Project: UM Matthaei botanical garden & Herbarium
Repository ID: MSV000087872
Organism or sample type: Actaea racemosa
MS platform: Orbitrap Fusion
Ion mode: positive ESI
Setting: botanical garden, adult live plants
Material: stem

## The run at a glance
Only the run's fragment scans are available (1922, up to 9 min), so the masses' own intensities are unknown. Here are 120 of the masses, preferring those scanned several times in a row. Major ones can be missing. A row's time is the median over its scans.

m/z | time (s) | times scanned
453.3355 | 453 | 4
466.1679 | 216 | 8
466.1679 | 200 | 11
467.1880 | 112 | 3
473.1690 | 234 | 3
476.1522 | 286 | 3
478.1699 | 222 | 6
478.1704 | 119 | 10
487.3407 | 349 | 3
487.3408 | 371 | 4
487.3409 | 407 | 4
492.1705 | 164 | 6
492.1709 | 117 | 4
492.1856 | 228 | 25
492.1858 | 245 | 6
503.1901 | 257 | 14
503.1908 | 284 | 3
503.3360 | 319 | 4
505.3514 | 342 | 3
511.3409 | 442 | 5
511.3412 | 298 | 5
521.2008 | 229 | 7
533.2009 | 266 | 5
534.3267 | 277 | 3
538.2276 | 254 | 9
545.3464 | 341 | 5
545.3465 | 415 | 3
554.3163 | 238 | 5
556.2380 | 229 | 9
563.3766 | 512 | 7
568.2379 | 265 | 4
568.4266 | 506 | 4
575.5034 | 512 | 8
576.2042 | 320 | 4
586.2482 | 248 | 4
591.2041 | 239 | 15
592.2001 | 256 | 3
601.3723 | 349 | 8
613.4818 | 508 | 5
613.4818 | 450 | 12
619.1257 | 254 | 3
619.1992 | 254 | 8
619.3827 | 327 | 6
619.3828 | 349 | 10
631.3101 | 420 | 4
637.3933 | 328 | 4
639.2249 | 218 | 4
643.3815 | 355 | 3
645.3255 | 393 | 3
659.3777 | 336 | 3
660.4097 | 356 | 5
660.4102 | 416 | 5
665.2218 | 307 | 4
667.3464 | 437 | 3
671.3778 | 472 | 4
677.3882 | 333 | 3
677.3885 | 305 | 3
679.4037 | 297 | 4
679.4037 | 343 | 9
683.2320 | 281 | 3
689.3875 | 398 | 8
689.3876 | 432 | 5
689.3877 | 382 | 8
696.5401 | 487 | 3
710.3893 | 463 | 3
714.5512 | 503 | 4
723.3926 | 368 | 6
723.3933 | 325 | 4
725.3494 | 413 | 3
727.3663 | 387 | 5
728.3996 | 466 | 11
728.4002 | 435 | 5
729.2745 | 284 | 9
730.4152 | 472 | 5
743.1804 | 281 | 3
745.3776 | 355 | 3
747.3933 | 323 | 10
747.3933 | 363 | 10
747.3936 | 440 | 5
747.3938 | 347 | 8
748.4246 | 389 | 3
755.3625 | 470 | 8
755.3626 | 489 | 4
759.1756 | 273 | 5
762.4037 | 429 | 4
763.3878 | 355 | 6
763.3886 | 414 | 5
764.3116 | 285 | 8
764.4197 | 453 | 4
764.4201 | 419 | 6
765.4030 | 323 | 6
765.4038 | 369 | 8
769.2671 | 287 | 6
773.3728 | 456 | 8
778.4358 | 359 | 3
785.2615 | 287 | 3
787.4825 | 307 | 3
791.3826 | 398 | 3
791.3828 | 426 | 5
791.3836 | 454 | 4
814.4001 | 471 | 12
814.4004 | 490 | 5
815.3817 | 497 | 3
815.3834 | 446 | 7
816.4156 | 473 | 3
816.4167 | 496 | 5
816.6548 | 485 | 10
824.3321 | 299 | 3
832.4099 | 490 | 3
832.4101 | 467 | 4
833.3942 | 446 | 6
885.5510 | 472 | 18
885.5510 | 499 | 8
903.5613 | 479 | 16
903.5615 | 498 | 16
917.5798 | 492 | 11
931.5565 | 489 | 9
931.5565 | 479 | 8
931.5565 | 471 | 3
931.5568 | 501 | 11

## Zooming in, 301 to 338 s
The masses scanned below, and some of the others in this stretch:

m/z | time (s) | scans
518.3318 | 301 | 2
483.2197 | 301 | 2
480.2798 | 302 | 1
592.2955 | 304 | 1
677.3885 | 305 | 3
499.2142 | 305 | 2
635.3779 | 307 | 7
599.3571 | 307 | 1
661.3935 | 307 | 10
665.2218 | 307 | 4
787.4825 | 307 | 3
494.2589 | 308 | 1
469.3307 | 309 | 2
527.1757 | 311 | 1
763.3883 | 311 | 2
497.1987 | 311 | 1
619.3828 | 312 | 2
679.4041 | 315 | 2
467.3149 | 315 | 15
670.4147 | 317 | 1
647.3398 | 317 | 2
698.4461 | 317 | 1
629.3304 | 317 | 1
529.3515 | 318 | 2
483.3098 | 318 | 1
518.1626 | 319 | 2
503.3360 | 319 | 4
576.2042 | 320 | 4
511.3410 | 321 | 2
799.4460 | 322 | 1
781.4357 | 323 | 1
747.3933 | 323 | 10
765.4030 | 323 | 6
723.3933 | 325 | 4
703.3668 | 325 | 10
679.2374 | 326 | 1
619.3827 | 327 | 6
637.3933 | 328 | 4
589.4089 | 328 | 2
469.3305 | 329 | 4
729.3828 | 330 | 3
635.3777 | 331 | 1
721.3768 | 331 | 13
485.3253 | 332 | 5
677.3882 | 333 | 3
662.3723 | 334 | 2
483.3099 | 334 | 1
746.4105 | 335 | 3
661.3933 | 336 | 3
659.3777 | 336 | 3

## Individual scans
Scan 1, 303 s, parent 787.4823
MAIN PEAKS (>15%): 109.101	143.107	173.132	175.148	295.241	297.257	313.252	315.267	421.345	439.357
Ion C41H71O14+, likely [M+H]+ of C41H70O14; structure open.
Annotated peaks: 439.357 C30H47O2+ | 421.345 C30H45O+ | 315.267 C22H35O+ | 313.252 C22H33O+ | 297.257 C22H33+ | 295.241 C22H31+ | 175.148 C13H19+ | 173.132 C13H17+ | 143.107 C8H15O2+ | 109.101 C8H13+

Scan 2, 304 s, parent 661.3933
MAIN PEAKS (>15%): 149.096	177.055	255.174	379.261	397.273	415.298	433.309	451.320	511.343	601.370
Composition C37H57O10+; not identified further.
Annotated peaks: 511.343 C32H47O5+ (loss of C5H10O5) | 451.320 C30H43O3+ | 433.309 C30H41O2+ | 397.273 C26H37O3+ | 255.174 C18H23O+ | 177.055 C10H9O3+ | 149.096 C10H13O+

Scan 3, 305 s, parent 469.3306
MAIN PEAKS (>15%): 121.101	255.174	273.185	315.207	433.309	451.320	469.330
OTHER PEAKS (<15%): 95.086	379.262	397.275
Composition C30H45O4+; not identified further. Likely class: Steroids and steroid derivatives.
Annotated peaks: 469.330 C30H45O4+ precursor | 451.320 C30H43O3+ (loss of H2O) | 433.309 C30H41O2+ (loss of 2 H2O) | 397.275 C26H37O3+ (loss of C4H8O) | 379.262 C26H35O2+ (loss of C4H10O2) | 273.185 C18H25O2+ (loss of C12H20O2) | 255.174 C18H23O+ | 95.086 C7H11+

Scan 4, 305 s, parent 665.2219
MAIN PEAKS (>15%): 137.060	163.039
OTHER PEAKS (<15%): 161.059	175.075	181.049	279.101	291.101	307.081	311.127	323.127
Tentative composition C35H37O13+.
Annotated peaks: 323.127 C20H19O4+ | 311.127 C19H19O4+ | 307.081 C15H15O7+ | 291.101 C19H15O3+ | 279.101 C18H15O3+ | 175.075 C11H11O2+ | 163.039 C9H7O3+ | 161.059 C10H9O2+ | 137.060 C8H9O2+

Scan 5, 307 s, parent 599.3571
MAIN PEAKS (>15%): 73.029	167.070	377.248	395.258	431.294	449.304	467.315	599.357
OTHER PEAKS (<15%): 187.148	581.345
Tentative composition C35H51O8+.
Annotated peaks: 599.357 C35H51O8+ precursor | 581.345 C35H49O7+ (loss of H2O) | 467.315 C30H43O4+ (loss of C5H8O4) | 449.304 C30H41O3+ (loss of C5H10O5) | 431.294 C30H39O2+ (loss of C5H12O6) | 395.258 C26H35O3+ | 377.248 C26H33O2+ | 187.148 C14H19+ | 167.070 C9H11O3+ | 73.029 C3H5O2+

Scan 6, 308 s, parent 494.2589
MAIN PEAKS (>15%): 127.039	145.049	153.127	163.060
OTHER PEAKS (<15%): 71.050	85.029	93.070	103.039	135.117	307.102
Ion C22H40NO11+, likely [M+NH4]+ of C22H36O11; structure open.
Annotated peaks: 307.102 C12H19O9+ (loss of C10H21NO2) | 163.060 C6H11O5+ | 153.127 C10H17O+ | 145.049 C6H9O4+ | 135.117 C10H15+ | 127.039 C6H7O3+ | 103.039 C4H7O3+ | 85.029 C4H5O2+

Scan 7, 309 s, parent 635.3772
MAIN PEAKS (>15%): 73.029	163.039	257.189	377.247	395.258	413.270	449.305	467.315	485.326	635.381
Ion C35H55O10+, likely [M+H]+ of C35H54O10; structure open.
Annotated peaks: 635.381 C35H55O10+ precursor | 485.326 C30H45O5+ (loss of C5H10O5) | 467.315 C30H43O4+ (loss of C5H12O6) | 413.270 C26H37O4+ | 395.258 C26H35O3+ | 257.189 C18H25O+ | 163.039 C9H7O3+ | 73.029 C3H5O2+

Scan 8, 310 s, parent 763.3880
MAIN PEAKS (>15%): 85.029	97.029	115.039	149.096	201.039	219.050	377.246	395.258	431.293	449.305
Ion C40H59O14+, likely [M+H]+ of C40H58O14; structure open.
Annotated peaks: 449.305 C30H41O3+ | 431.293 C30H39O2+ | 395.258 C26H35O3+ | 219.050 C8H11O7+ | 201.039 C8H9O6+ | 149.096 C10H13O+ | 115.039 C5H7O3+ | 97.029 C5H5O2+ | 85.029 C4H5O2+

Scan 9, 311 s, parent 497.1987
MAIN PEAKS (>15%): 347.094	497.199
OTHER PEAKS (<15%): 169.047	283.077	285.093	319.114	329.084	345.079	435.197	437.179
Tentative composition C24H33O11+. This scan alone may not settle the call.

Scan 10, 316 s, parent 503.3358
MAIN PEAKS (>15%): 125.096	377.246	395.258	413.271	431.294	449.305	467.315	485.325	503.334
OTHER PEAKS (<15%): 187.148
Composition C30H47O6+; not identified further.
Annotated peaks: 503.334 C30H47O6+ precursor | 485.325 C30H45O5+ (loss of H2O) | 467.315 C30H43O4+ (loss of 2 H2O) | 449.305 C30H41O3+ (loss of 3 H2O) | 431.294 C30H39O2+ | 413.271 C26H37O4+ (loss of C4H10O2) | 187.148 C14H19+

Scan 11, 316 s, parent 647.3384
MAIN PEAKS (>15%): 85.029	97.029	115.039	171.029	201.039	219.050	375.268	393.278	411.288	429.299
Tentative composition C35H51O11+.
Annotated peaks: 429.299 C27H41O4+ | 411.288 C27H39O3+ | 393.278 C27H37O2+ | 375.268 C27H35O+ | 219.050 C8H11O7+ | 201.039 C8H9O6+ | 171.029 C7H7O5+ | 115.039 C5H7O3+ | 97.029 C5H5O2+ | 85.029 C4H5O2+

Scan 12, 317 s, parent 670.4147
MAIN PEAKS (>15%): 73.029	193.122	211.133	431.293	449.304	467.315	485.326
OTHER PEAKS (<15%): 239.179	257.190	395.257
Ion C35H60NO11+, likely [M+NH4]+ of C35H56O11; structure open. Some main peaks are unassigned, so the spectrum may be mixed.

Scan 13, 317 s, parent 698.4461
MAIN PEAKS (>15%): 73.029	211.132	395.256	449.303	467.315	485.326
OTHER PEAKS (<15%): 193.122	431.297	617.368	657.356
Small ions: 73.029 C3H5O2+.

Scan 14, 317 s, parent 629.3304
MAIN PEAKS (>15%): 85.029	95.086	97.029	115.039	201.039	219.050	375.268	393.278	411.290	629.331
Tentative composition C33H50NaO10+. This ion alone may not settle the call.
Annotated peaks: 629.331 C33H50NaO10+ precursor | 411.290 C27H39O3+ | 219.050 C8H11O7+ | 201.039 C8H9O6+ | 115.039 C5H7O3+ | 97.029 C5H5O2+ | 95.086 C7H11+ | 85.029 C4H5O2+

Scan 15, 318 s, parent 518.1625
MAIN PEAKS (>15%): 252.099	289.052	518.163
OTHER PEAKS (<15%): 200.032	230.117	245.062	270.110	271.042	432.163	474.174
Tentative composition C23H29NNaO11+. This ion alone may not settle the call.
Annotated peaks: 518.163 C23H29NNaO11+ precursor | 474.174 C22H29NNaO9+ (loss of CO2) | 289.052 C9H14NaO9+ | 271.042 C9H12NaO8+ | 252.099 C14H15NNaO2+ | 245.062 C8H14NaO7+ | 230.117 C14H16NO2+ | 200.032 C9H7NNaO3+

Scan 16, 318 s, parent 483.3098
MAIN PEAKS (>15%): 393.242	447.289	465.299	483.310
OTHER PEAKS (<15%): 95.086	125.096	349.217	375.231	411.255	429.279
Composition C30H43O5+; not identified further.
Annotated peaks: 483.310 C30H43O5+ precursor | 465.299 C30H41O4+ (loss of H2O) | 447.289 C30H39O3+ (loss of 2 H2O) | 429.279 C30H37O2+ (loss of 3 H2O) | 411.255 C26H35O4+ (loss of C4H8O) | 393.242 C26H33O3+ (loss of C4H10O2) | 349.217 C24H29O2+ (loss of C6H14O3) | 95.086 C7H11+

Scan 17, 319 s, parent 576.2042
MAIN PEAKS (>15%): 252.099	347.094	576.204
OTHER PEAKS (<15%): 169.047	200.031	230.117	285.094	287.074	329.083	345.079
Losses from the precursor: C12H20O10 to 252.099. Candidate ion formulas, none certain: C26H35NNaO12+, score 0.40.

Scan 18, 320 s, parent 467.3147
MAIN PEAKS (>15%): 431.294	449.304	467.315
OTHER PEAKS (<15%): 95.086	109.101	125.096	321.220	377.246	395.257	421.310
Composition C30H43O4+; not identified further.
Annotated peaks: 467.315 C30H43O4+ precursor | 449.304 C30H41O3+ (loss of H2O) | 431.294 C30H39O2+ (loss of 2 H2O) | 421.310 C29H41O2+ (loss of CH2O2) | 395.257 C26H35O3+ (loss of C4H8O) | 377.246 C26H33O2+ (loss of C4H10O2) | 321.220 C23H29O+ (loss of C7H14O3) | 109.101 C8H13+ | 95.086 C7H11+

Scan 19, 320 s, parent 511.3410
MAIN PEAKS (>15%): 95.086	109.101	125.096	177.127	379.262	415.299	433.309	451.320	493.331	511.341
Composition C32H47O5+; not identified further.
Annotated peaks: 511.341 C32H47O5+ precursor | 493.331 C32H45O4+ (loss of H2O) | 451.320 C30H43O3+ (loss of C2H4O2) | 433.309 C30H41O2+ (loss of C2H6O3) | 415.299 C30H39O+ | 379.262 C26H35O2+ (loss of C6H12O3) | 177.127 C12H17O+ | 109.101 C8H13+ | 95.086 C7H11+

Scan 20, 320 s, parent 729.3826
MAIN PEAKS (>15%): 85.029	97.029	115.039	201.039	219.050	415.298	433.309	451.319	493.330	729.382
Small ions: 115.039 C5H7O3+, 97.029 C5H5O2+, 85.029 C4H5O2+. Candidate ion formulas, none certain: C40H57O12+, score 0.35; C33H62O15P+, score 0.29.

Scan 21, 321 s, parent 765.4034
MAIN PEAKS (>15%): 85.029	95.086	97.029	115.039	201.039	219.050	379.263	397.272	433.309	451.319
Tentatively CC(=O)OC(C1CC(C)C2C(O)(O1)C(O)C1(C)C3=CCC4C(C)(C)C(OC5OCC(O)C(O)C5OC(=O)CC(=O)O)CCC45CC35CCC21C)C(C)(C)O or a related isomer (C40H60O14, [M+H]+). Likely class: Steroids and steroid derivatives.
Annotated peaks: 451.319 C30H43O3+ | 433.309 C30H41O2+ | 397.272 C26H37O3+ | 379.263 C26H35O2+ | 219.050 C8H11O7+ | 201.039 C8H9O6+ | 115.039 C5H7O3+ | 97.029 C5H5O2+ | 95.086 C7H11+ | 85.029 C4H5O2+
Candidates for C40H60O14 [M+H]+, with the chance of each: CC(=O)OC(C1CC(C)C2C(O)(O1)C(O)C1(C)C3=CCC4C(C)(C)C(OC5OCC(O)C(O)C5OC(=O)CC(=O)O)CCC45CC35CCC21C)C(C)(C)O 12% | none of these 88%

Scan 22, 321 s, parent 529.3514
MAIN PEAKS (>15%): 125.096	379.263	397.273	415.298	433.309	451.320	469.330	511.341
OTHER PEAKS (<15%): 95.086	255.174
Composition C32H49O6+; not identified further.
Annotated peaks: 511.341 C32H47O5+ (loss of H2O) | 469.330 C30H45O4+ (loss of C2H4O2) | 451.320 C30H43O3+ (loss of C2H6O3) | 433.309 C30H41O2+ | 415.298 C30H39O+ | 397.273 C26H37O3+ (loss of C6H12O3) | 379.263 C26H35O2+ (loss of C6H14O4) | 255.174 C18H23O+ | 95.086 C7H11+

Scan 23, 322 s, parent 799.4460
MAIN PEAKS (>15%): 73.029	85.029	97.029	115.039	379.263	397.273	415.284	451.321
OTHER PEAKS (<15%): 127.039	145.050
Tentative composition C41H67O15+.
Annotated peaks: 451.321 C30H43O3+ | 415.284 C26H39O4+ | 397.273 C26H37O3+ | 379.263 C26H35O2+ | 145.050 C6H9O4+ | 127.039 C6H7O3+ | 115.039 C5H7O3+ | 97.029 C5H5O2+ | 85.029 C4H5O2+ | 73.029 C3H5O2+

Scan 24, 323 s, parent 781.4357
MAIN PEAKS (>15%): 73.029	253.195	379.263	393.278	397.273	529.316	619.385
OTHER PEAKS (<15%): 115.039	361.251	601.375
Tentative composition C41H65O14+.
Annotated peaks: 619.385 C35H55O9+ (loss of C6H10O5) | 601.375 C35H53O8+ (loss of C6H12O6) | 529.316 C31H45O7+ | 397.273 C26H37O3+ | 393.278 C27H37O2+ | 379.263 C26H35O2+ | 361.251 C26H33O+ | 253.195 C19H25+ | 115.039 C5H7O3+ | 73.029 C3H5O2+

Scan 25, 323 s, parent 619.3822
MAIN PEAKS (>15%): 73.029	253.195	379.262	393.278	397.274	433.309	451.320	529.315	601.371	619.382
Tentatively CC1CC2OC3(OC2C(C)(C)O)C1C1(C)CCC24CC25CCC(OC2OCC(O)C(O)C2O)C(C)(C)C5CC=C4C1(C)C3O or a related isomer (C35H54O9, [M+H]+).
Annotated peaks: 619.382 C35H55O9+ precursor | 601.371 C35H53O8+ (loss of H2O) | 529.315 C31H45O7+ (loss of C4H10O2) | 451.320 C30H43O3+ (loss of C5H12O6) | 397.274 C26H37O3+ | 393.278 C27H37O2+ | 379.262 C26H35O2+ | 253.195 C19H25+ | 73.029 C3H5O2+

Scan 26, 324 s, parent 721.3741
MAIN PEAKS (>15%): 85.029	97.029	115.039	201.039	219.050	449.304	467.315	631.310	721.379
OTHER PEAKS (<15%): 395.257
Tentative composition C38H57O13+.
Annotated peaks: 721.379 C38H57O13+ precursor | 631.310 C34H47O11+ (loss of C4H10O2) | 467.315 C30H43O4+ | 449.304 C30H41O3+ | 395.257 C26H35O3+ | 219.050 C8H11O7+ | 201.039 C8H9O6+ | 115.039 C5H7O3+ | 97.029 C5H5O2+ | 85.029 C4H5O2+

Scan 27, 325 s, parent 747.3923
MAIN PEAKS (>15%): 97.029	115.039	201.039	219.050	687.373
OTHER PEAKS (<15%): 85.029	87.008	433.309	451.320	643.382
Comes out with scan 21, and the two masses fit one molecule, C40H60O14, as [M+H]+ there and [M+H-H2O]+ here. The ion is then C40H59O13+.
Annotated peaks: 687.373 C38H55O11+ (loss of C2H4O2) | 643.382 C37H55O9+ (loss of C3H4O4) | 451.320 C30H43O3+ | 433.309 C30H41O2+ | 219.050 C8H11O7+ | 201.039 C8H9O6+ | 115.039 C5H7O3+ | 97.029 C5H5O2+ | 87.008 C3H3O3+ | 85.029 C4H5O2+

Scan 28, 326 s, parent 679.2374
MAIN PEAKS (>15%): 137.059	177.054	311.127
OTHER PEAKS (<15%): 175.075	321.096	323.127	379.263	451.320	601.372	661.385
Composition C36H39O13+; not identified further.
Annotated peaks: 323.127 C20H19O4+ | 321.096 C16H17O7+ | 311.127 C19H19O4+ | 177.054 C10H9O3+ | 175.075 C11H11O2+ | 137.059 C8H9O2+

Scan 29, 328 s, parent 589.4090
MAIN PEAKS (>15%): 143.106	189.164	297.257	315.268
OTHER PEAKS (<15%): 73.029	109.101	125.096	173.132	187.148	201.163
Composition C35H57O7+; not identified further.
Annotated peaks: 315.268 C22H35O+ | 297.257 C22H33+ | 201.163 C15H21+ | 189.164 C14H21+ | 187.148 C14H19+ | 173.132 C13H17+ | 143.106 C8H15O2+ | 109.101 C8H13+ | 73.029 C3H5O2+

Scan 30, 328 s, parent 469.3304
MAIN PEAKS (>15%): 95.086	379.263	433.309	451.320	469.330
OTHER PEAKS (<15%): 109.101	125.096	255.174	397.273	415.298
Composition C30H45O4+; not identified further. Likely class: Steroids and steroid derivatives.
Annotated peaks: 469.330 C30H45O4+ precursor | 451.320 C30H43O3+ (loss of H2O) | 433.309 C30H41O2+ (loss of 2 H2O) | 415.298 C30H39O+ (loss of 3 H2O) | 397.273 C26H37O3+ (loss of C4H8O) | 379.263 C26H35O2+ (loss of C4H10O2) | 255.174 C18H23O+ | 109.101 C8H13+ | 95.086 C7H11+

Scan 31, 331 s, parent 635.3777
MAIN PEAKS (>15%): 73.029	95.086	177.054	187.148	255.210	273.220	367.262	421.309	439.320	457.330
Composition C35H55O10+; not identified further.
Annotated peaks: 457.330 C29H45O4+ (loss of C6H10O6) | 439.320 C29H43O3+ (loss of C6H12O7) | 421.309 C29H41O2+ | 367.262 C25H35O2+ | 273.220 C19H29O+ | 255.210 C19H27+ | 187.148 C14H19+ | 177.054 C10H9O3+ | 95.086 C7H11+ | 73.029 C3H5O2+

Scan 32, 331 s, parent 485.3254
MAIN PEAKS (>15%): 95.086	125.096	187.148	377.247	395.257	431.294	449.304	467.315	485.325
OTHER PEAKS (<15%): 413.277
Composition C30H45O5+; not identified further.
Annotated peaks: 485.325 C30H45O5+ precursor | 467.315 C30H43O4+ (loss of H2O) | 449.304 C30H41O3+ (loss of 2 H2O) | 431.294 C30H39O2+ (loss of 3 H2O) | 395.257 C26H35O3+ (loss of C4H10O2) | 187.148 C14H19+ | 95.086 C7H11+

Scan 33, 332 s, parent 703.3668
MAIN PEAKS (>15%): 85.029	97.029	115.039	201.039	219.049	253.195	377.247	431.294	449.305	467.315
Composition C36H56NaO12+; not identified further. This ion alone may not settle the call.
Annotated peaks: 431.294 C28H40NaO2+ | 253.195 C19H25+ | 219.049 C8H11O7+ | 201.039 C8H9O6+ | 115.039 C5H7O3+ | 97.029 C5H5O2+ | 85.029 C4H5O2+

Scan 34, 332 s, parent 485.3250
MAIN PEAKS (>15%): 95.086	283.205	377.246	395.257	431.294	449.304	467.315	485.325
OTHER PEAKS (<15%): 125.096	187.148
Composition C30H45O5+; not identified further.
Annotated peaks: 485.325 C30H45O5+ precursor | 467.315 C30H43O4+ (loss of H2O) | 449.304 C30H41O3+ (loss of 2 H2O) | 431.294 C30H39O2+ (loss of 3 H2O) | 395.257 C26H35O3+ (loss of C4H10O2) | 283.205 C20H27O+ | 187.148 C14H19+ | 95.086 C7H11+

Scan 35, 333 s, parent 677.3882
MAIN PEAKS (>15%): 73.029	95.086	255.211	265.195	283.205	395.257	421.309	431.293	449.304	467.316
Ion C37H57O11+, likely [M+H]+ of C37H56O11; structure open.
Annotated peaks: 467.316 C30H43O4+ | 449.304 C30H41O3+ | 421.309 C29H41O2+ | 395.257 C26H35O3+ | 283.205 C20H27O+ | 265.195 C20H25+ | 255.211 C19H27+ | 95.086 C7H11+ | 73.029 C3H5O2+

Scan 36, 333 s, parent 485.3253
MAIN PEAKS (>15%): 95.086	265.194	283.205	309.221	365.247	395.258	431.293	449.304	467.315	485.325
Composition C30H45O5+; not identified further.
Annotated peaks: 485.325 C30H45O5+ precursor | 467.315 C30H43O4+ (loss of H2O) | 449.304 C30H41O3+ (loss of 2 H2O) | 431.293 C30H39O2+ (loss of 3 H2O) | 395.258 C26H35O3+ (loss of C4H10O2) | 365.247 C25H33O2+ (loss of C5H12O3) | 309.221 C22H29O+ (loss of C8H16O4) | 283.205 C20H27O+ | 265.194 C20H25+ | 95.086 C7H11+

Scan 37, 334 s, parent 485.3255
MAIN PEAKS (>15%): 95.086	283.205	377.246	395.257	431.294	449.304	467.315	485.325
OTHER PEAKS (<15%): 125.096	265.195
Composition C30H45O5+; not identified further.
Annotated peaks: 485.325 C30H45O5+ precursor | 467.315 C30H43O4+ (loss of H2O) | 449.304 C30H41O3+ (loss of 2 H2O) | 431.294 C30H39O2+ (loss of 3 H2O) | 395.257 C26H35O3+ (loss of C4H10O2) | 283.205 C20H27O+ | 265.195 C20H25+ | 95.086 C7H11+

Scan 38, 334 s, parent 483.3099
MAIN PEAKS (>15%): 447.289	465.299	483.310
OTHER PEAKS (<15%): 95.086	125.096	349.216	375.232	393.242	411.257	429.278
Composition C30H43O5+; not identified further. Likely class: Steroids and steroid derivatives.
Annotated peaks: 483.310 C30H43O5+ precursor | 465.299 C30H41O4+ (loss of H2O) | 447.289 C30H39O3+ (loss of 2 H2O) | 429.278 C30H37O2+ (loss of 3 H2O) | 393.242 C26H33O3+ (loss of C4H10O2) | 349.216 C24H29O2+ (loss of C6H14O3) | 95.086 C7H11+
Candidates for C30H42O5 [M+H]+, with the chance of each: CC1CC2OC3(OC2C(C)(C)O)C1C1(C)CCC24CC25C=CC(=O)C(C)(C)C5CC=C4C1(C)C3O 18% | none of these 82%

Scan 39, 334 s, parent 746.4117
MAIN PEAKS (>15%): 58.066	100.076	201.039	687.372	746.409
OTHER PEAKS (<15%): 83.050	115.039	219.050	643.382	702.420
Tentative composition C40H60NO12+. This ion alone may not settle the call.
Annotated peaks: 746.409 C40H60NO12+ precursor | 702.420 C39H60NO10+ (loss of CO2) | 687.372 C38H55O11+ (loss of C2H5NO) | 643.382 C37H55O9+ (loss of C3H5NO3) | 219.050 C8H11O7+ | 201.039 C8H9O6+ | 115.039 C5H7O3+ | 100.076 C5H10NO+ | 83.050 C5H7O+ | 58.066 C3H8N+

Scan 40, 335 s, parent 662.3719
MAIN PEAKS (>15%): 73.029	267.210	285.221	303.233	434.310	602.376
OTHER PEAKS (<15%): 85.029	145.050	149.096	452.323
Ion C32H56NO13+, likely [M+NH4]+ of C32H52O13; structure open.
Annotated peaks: 452.323 C22H46NO8+ | 434.310 C22H44NO7+ | 303.233 C20H31O2+ | 285.221 C20H29O+ | 267.210 C20H27+ | 149.096 C10H13O+ | 145.050 C6H9O4+ | 85.029 C4H5O2+ | 73.029 C3H5O2+

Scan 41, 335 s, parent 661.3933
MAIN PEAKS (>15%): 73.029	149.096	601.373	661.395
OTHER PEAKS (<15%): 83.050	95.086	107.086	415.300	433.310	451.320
Ion C37H57O10+, likely [M+H]+ of C37H56O10; structure open.
Annotated peaks: 661.395 C37H57O10+ precursor | 601.373 C35H53O8+ (loss of C2H4O2) | 451.320 C30H43O3+ | 433.310 C30H41O2+ | 149.096 C10H13O+ | 107.086 C8H11+ | 95.086 C7H11+ | 83.050 C5H7O+ | 73.029 C3H5O2+

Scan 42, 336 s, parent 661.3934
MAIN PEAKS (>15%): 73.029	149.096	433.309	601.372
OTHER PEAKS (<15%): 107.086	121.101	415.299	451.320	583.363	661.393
Ion C37H57O10+, likely [M+H]+ of C37H56O10; structure open.
Annotated peaks: 661.393 C37H57O10+ precursor | 601.372 C35H53O8+ (loss of C2H4O2) | 583.363 C35H51O7+ (loss of C2H6O3) | 451.320 C30H43O3+ | 433.309 C30H41O2+ | 149.096 C10H13O+ | 107.086 C8H11+ | 73.029 C3H5O2+

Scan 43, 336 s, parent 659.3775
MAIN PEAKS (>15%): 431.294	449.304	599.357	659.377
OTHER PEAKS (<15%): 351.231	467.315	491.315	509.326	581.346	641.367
Elutes with scan 35, and together they fit one molecule, C37H56O11, as [M+H]+ there and [M+H-H2O]+ here. From this scan alone: Tentative composition C35H56NaO10+.
Annotated peaks: 659.377 C35H56NaO10+ precursor | 641.367 C35H54NaO9+ (loss of H2O) | 599.357 C33H52NaO8+ (loss of C2H4O2) | 449.304 C28H42NaO3+ | 431.294 C28H40NaO2+

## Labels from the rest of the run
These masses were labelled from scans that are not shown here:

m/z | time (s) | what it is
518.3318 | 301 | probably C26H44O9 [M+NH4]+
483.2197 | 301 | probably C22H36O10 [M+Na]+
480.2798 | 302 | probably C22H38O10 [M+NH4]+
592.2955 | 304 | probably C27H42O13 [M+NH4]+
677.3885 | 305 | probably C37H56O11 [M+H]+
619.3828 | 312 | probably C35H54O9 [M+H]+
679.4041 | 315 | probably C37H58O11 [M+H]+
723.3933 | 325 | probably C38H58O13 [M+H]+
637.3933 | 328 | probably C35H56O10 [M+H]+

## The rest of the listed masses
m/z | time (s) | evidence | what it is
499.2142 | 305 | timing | probably [M+Na]+ of the molecule that gives 494.2589 (C22H36O11)
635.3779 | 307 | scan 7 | probably C35H54O10 [M+H]+
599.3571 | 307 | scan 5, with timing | probably [M+H-2H2O]+ of the molecule that gives 635.3779 (C35H54O10)
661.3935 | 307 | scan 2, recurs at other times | C37H57O10+ (perhaps background, or a peak's tail)
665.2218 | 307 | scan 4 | tentatively C35H37O13+
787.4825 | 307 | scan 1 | probably C41H70O14 [M+H]+
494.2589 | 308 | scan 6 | probably C22H36O11 [M+NH4]+
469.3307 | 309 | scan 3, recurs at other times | C30H45O4+ (perhaps background, or a peak's tail)
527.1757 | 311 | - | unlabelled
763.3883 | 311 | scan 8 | probably C40H58O14 [M+H]+
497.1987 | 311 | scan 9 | tentatively C24H33O11+
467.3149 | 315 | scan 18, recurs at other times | C30H43O4+ (perhaps background, or a peak's tail)
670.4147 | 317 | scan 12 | probably C35H56O11 [M+NH4]+ (the spectrum may be mixed)
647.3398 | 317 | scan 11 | tentatively C35H51O11+
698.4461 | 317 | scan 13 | unlabelled
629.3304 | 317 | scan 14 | tentatively C33H50NaO10+
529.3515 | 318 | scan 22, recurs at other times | C32H49O6+ (perhaps background, or a peak's tail)
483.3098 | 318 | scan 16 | C30H43O5+
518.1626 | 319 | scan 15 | tentatively C23H29NNaO11+
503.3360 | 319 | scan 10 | C30H47O6+
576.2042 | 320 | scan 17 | unlabelled
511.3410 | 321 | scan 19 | C32H47O5+
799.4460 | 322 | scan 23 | tentatively C41H67O15+
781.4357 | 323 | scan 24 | tentatively C41H65O14+
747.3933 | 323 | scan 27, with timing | probably [M+H-H2O]+ of the molecule that gives 765.4030 (C40H60O14)
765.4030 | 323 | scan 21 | tentatively CC(=O)OC(C1CC(C)C2C(O)(O1)C(O)C1(C)C3=CCC4C(C)(C)C(OC5OCC(O)C(O)C5OC(=O)CC(=O)O)CCC45CC35CCC21C)C(C)(C)O or an isomer, C40H60O14 [M+H]+
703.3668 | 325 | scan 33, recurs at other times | probably C36H56NaO12+ (perhaps background, or a peak's tail)
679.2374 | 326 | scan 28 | C36H39O13+
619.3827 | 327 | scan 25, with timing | tentatively CC1CC2OC3(OC2C(C)(C)O)C1C1(C)CCC24CC25CCC(OC2OCC(O)C(O)C2O)C(C)(C)C5CC=C4C1(C)C3O or an isomer, C35H54O9 [M+H]+, though it may just be [M+H-H2O]+ of the molecule that gives 637.3933 (C35H56O10)
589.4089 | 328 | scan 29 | C35H57O7+
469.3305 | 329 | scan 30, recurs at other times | C30H45O4+ (perhaps background, or a peak's tail)
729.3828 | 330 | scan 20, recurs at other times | unlabelled (perhaps background, or a peak's tail)
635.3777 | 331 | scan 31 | C35H55O10+
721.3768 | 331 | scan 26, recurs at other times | tentatively C38H57O13+ (perhaps background, or a peak's tail)
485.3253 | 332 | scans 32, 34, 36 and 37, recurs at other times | C30H45O5+ (perhaps background, or a peak's tail)
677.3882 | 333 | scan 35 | probably C37H56O11 [M+H]+
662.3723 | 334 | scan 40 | probably C32H52O13 [M+NH4]+
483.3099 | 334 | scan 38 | C30H43O5+
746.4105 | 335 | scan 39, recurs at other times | tentatively C40H60NO12+ (perhaps background, or a peak's tail)
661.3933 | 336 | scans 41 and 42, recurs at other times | probably C37H56O10 [M+H]+ (perhaps background, or a peak's tail)
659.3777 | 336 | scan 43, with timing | tentatively C35H56NaO10+, though it may just be [M+H-H2O]+ of the molecule that gives 677.3882 (C37H56O11)

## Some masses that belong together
- At 307 s, 2 masses probably come from one molecule, C35H54O10: 635.3779 [M+H]+ and 599.3571 [M+H-2H2O]+.
- At 308 s, 2 masses probably come from one molecule, C22H36O11: 494.2589 [M+NH4]+ and 499.2142 [M+Na]+.
- At 323 s, 2 masses probably come from one molecule, tentatively CC(=O)OC(C1CC(C)C2C(O)(O1)C(O)C1(C)C3=CCC4C(C)(C)C(OC5OCC(O)C(O)C5OC(=O)CC(=O)O)CCC45CC35CCC21C)C(C)(C)O or an isomer (C40H60O14): 765.4030 [M+H]+ and 747.3933 [M+H-H2O]+.